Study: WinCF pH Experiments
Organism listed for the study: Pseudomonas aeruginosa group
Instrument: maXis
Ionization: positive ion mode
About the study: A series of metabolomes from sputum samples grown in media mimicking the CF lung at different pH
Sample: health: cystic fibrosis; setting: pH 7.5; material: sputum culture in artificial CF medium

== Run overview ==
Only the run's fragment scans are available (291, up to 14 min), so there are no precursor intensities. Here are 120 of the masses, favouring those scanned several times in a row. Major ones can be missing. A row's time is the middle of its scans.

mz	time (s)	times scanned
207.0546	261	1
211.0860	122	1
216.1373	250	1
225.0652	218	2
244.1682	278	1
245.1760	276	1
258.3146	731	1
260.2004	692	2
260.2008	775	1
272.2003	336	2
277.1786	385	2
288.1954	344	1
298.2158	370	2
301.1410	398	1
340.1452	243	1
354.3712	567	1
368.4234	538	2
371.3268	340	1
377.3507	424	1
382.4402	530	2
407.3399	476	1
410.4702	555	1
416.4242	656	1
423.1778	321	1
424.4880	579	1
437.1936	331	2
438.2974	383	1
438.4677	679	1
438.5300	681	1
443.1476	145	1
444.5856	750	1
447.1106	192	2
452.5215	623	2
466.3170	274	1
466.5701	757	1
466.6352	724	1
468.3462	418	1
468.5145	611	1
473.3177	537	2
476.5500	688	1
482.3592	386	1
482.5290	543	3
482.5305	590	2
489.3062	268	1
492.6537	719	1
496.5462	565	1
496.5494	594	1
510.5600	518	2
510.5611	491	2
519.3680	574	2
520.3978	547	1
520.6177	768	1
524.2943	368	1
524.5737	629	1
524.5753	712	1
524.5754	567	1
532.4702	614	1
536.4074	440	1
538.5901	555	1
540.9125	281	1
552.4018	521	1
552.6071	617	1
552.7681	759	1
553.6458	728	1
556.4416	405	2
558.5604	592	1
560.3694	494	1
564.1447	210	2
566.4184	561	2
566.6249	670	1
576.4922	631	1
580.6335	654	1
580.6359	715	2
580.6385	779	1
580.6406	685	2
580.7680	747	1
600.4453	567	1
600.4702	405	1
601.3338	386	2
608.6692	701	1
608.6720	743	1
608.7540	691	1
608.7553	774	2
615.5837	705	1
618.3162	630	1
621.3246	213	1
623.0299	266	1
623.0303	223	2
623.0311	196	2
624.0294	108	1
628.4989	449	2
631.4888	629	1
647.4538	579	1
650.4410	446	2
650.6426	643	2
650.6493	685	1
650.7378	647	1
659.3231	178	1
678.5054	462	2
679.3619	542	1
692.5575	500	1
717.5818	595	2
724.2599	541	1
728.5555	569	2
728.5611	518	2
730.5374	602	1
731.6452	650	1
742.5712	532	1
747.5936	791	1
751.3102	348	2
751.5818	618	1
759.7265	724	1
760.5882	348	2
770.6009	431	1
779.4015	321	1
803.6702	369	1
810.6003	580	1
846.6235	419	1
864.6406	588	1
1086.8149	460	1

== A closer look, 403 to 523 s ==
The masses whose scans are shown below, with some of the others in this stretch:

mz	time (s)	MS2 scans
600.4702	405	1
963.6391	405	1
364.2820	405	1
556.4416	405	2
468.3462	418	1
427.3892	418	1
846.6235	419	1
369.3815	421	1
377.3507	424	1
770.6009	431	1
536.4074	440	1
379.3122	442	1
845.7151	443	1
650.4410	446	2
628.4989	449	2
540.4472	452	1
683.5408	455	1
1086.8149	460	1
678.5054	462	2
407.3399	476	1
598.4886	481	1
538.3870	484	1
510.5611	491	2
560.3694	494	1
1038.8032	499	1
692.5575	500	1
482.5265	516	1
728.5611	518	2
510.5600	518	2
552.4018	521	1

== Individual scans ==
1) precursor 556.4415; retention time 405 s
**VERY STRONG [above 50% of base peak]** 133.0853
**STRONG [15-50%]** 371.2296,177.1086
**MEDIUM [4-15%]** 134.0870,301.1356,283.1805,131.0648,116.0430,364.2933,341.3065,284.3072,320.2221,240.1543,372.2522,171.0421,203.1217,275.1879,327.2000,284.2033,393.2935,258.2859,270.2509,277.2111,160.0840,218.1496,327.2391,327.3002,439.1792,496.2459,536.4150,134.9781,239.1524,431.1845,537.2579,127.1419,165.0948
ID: Likely formula C28H58O9 ([M+NH4]+, ion C28H62NO9+).
Fragment ions:
  371.2296 C16H35O9+ (C12H27N lost)
  327.2000 C14H31O8+
  133.0853 C6H13O3+
Chance of each structure for C28H58O9 [M+NH4]+:
  Octaethylene glycol monododecyl ether, CCCCCCCCCCCCOCCOCCOCCOCCOCCOCCOCCOCCO (0.50)
  not listed (0.50)

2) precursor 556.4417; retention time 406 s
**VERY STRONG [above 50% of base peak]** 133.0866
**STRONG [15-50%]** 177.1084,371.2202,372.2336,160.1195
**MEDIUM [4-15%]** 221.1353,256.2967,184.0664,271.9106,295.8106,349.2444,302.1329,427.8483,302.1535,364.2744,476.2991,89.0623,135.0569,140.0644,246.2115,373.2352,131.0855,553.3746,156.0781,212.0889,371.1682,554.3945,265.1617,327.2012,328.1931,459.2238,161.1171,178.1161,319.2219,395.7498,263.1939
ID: Best ion formula, uncertain: C28H62NO9+. This scan alone may not settle the call. Some main peaks are unassigned, so the spectrum may be mixed.

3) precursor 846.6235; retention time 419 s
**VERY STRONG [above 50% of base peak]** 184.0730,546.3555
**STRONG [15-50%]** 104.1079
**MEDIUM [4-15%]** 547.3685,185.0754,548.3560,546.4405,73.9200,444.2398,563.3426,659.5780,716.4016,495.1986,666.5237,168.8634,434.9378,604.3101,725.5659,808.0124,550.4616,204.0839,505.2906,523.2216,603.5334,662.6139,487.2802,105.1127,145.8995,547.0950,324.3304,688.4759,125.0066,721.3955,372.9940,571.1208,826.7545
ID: Best ion formula, uncertain: C46H89NO10P+.
Fragment ions:
  725.5659 C39H82O9P+ (C7H7NO lost)
  666.5237 C39H73NO5P+ (C7H16O5 lost)
  659.5780 C39H79O7+ (C7H10NO3P lost)
  603.5334 C39H71O4+
  550.4616 C30H65NO5P+
  548.3560 C24H55NO10P+
  546.3555 C28H53NO7P+
  505.2906 C25H46O8P+
  487.2802 C25H44O7P+
  444.2398 C25H34NO6+
  184.0730 C5H15NO4P+
  104.1079 C5H14NO+

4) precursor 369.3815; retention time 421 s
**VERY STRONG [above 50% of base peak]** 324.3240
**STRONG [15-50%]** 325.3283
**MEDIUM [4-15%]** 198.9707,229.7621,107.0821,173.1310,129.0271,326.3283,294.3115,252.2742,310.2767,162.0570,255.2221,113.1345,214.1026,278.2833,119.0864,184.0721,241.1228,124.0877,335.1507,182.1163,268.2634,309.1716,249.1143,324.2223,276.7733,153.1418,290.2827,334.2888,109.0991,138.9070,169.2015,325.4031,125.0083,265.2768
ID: Best ion formula, uncertain: C23H49N2O+. This scan alone may not settle the call.
Fragment ions:
  324.3240 C21H42NO+ (C2H7N lost)
  268.2634 C17H34NO+ (C6H15N lost)
  119.0864 C9H11+
Chance of each structure for C23H48N2O [M+H]+:
  Stearamidopropyl dimethylamine, CCCCCCCCCCCCCCCCCC(=O)NCCCN(C)C (0.22)
  N-[3-(dimethylamino)propyl]-16-methylheptadecanamide, CC(C)CCCCCCCCCCCCCCC(=O)NCCCN(C)C (0.07)
  not listed (0.71)

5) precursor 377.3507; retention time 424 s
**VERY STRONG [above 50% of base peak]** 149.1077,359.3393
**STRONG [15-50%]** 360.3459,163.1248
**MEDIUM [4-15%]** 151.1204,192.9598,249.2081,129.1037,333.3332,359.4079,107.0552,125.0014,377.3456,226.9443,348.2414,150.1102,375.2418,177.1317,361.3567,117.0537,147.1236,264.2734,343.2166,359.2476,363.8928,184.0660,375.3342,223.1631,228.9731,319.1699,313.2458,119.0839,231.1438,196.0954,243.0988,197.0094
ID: Best ion formula, uncertain: C24H45N2O+. This scan alone may not settle the call.
Fragment ions:
  359.3393 C24H43N2+ (H2O lost)
  249.2081 C16H27NO+•
  149.1077 C9H13N2+

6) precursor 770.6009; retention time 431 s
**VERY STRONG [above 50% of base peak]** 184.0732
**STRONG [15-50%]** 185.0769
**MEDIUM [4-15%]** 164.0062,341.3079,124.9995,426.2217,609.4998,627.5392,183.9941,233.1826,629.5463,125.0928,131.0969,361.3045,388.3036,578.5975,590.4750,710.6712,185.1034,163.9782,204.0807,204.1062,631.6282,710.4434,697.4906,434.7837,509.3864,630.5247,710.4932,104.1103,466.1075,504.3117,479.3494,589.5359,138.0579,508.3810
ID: A weak lead: PC O-36:3, C44H84NO7P, [M+H]+.
Fragment ions:
  630.5247 C36H73NO5P+ (C8H12O2 lost)
  629.5463 C41H73O4+
  609.4998 C37H70O4P+ (C7H15NO3 lost)
  479.3494 C25H52O6P+
  341.3079 C24H39N+•
  204.0807 C15H10N+
  184.0732 C5H15NO4P+
  124.9995 C2H6O4P+

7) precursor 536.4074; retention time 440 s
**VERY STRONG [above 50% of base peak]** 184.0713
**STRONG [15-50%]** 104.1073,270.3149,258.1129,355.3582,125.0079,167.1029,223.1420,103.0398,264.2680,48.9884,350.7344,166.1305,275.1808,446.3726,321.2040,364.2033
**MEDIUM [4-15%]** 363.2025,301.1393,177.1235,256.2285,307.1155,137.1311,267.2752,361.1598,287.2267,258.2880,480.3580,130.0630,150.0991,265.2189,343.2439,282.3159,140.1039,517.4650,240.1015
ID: Best ion formula, uncertain: C28H59NO6P+.

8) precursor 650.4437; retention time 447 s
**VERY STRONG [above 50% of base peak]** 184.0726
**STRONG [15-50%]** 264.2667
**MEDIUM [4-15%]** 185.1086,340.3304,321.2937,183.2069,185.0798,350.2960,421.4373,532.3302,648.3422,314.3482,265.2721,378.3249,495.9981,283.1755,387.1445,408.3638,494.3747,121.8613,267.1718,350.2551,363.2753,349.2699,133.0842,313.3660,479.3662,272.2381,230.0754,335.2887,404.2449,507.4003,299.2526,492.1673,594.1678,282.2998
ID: A weak lead: PC 25:1;O, C33H64NO9P, [M+H]+. This scan alone may not settle the call.
Fragment ions:
  532.3302 C31H49O5P+•
  421.4373 C29H57O+
  363.2753 C19H39O6+
  350.2551 C17H36NO6+
  272.2381 C19H30N+
  267.1718 C12H28O4P+
  264.2667 C18H34N+
  185.0798 C9H13O4+
  184.0726 C5H15NO4P+

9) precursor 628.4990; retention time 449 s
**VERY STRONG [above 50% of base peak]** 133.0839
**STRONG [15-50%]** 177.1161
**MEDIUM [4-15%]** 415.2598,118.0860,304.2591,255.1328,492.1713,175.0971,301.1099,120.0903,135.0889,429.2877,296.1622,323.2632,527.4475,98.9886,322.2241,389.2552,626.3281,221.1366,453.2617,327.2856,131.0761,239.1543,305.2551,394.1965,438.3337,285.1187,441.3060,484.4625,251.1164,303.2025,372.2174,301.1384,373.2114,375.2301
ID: Best ion formula, uncertain: C32H70NO10+. This scan alone may not settle the call. Some main peaks are unassigned, so the spectrum may be mixed.

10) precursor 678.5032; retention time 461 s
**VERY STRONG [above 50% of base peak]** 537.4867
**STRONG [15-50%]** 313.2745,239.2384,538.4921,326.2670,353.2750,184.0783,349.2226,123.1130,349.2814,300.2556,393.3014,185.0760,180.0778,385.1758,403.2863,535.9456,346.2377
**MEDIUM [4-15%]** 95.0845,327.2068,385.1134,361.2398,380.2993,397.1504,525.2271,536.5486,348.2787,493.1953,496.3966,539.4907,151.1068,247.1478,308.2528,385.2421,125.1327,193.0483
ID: Ion formula C36H73NO8P+; adduct and structure open. This scan alone may not settle the call.
Fragment ions:
  537.4867 C34H65O4+ (C2H8NO4P lost)
  496.3966 C29H54NO5+
  346.2377 C21H32NO3+
  327.2068 C18H32O3P+
  326.2670 C19H36NO3+
  313.2745 C19H37O3+
  247.1478 C19H19+
  193.0483 C10H9O4+
  180.0778 C6H15NO3P+
  125.1327 C9H17+
  95.0845 C7H11+

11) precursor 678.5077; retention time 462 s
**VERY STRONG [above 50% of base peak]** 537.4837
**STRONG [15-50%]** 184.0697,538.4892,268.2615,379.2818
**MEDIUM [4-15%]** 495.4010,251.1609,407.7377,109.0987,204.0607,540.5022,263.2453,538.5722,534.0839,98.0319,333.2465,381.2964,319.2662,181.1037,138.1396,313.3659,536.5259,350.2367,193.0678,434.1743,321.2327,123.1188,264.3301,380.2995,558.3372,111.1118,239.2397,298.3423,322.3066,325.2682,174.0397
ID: Ion formula C36H73NO8P+; adduct and structure open.

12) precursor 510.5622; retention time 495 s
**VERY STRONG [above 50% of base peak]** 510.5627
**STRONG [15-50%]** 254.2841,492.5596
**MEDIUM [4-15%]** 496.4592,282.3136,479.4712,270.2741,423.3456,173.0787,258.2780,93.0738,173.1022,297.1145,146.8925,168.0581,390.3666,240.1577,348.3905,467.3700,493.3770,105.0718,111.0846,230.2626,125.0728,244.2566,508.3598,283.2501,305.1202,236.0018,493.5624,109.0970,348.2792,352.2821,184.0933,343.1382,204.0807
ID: Best ion formula, uncertain: C34H72NO+. This scan alone may not settle the call.

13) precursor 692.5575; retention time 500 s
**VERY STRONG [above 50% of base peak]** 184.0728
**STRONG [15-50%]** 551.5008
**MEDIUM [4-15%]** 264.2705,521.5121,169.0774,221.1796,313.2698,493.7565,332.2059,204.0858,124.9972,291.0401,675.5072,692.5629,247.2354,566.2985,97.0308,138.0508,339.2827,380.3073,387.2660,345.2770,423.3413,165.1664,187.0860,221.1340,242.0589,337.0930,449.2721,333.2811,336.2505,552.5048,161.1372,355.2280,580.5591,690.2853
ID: [M+H]+ of PC O-30:0, C38H78NO7P (rule-based lipid annotation). Only the total of carbons and double bonds is known.
Fragment ions:
  692.5629 precursor
  551.5008 C35H67O4+
  345.2770 C23H37O2+
  184.0728 C5H15NO4P+

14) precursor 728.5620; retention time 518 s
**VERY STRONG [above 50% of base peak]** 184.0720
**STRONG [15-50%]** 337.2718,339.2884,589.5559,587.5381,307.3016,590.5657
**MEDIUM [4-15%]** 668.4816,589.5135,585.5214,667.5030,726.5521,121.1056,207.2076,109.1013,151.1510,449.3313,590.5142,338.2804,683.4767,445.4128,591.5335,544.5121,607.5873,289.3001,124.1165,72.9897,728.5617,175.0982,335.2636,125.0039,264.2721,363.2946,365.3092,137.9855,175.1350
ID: Ion formula C41H79NO7P+; adduct and structure open. This scan alone may not settle the call.
Fragment ions:
  728.5617 precursor
  667.5030 C39H72O6P+ (C2H7NO lost)
  591.5335 C38H71O4+ (C3H8NO3P lost)
  590.5142 C37H68NO4+ (C4H11O3P lost)
  589.5559 C39H73O3+ (C2H6NO4P lost)
  587.5381 C39H71O3+ (C2H8NO4P lost)
  585.5214 C39H69O3+
  339.2884 C21H39O3+
  338.2804 C17H41NO3P+
  337.2718 C21H37O3+
  184.0720 C5H15NO4P+
  109.1013 C8H13+

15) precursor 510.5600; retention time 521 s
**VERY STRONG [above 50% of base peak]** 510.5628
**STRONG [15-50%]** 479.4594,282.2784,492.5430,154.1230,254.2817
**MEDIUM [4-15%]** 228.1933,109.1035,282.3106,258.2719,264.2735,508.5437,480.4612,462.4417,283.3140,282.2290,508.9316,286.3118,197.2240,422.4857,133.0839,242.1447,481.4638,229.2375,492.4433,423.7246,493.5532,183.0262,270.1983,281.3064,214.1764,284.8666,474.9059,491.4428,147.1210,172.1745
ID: Best ion formula, uncertain: C34H72NO+.

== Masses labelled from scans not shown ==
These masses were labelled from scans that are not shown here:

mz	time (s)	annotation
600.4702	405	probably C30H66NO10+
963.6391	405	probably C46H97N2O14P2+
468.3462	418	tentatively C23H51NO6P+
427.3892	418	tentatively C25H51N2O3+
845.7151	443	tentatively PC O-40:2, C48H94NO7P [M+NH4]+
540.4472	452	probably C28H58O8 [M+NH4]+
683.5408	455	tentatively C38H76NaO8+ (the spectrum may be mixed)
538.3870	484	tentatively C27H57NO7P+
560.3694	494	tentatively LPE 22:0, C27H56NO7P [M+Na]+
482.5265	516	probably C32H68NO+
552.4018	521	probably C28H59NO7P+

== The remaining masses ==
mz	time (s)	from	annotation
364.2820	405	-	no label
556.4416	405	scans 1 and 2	probably C28H58O9 [M+NH4]+
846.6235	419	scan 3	tentatively C46H89NO10P+
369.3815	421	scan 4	tentatively C23H49N2O+
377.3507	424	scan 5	tentatively C24H45N2O+
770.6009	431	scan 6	tentatively PC O-36:3, C44H84NO7P [M+H]+
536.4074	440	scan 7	tentatively C28H59NO6P+
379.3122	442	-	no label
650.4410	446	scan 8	tentatively PC 25:1;O, C33H64NO9P [M+H]+
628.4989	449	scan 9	tentatively C32H70NO10+ (the spectrum may be mixed)
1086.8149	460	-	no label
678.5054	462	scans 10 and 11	probably C36H73NO8P+
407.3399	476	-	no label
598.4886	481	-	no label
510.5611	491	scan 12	tentatively C34H72NO+
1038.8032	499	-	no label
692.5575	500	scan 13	PC O-30:0, C38H78NO7P [M+H]+
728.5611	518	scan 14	probably C41H79NO7P+
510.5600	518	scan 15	tentatively C34H72NO+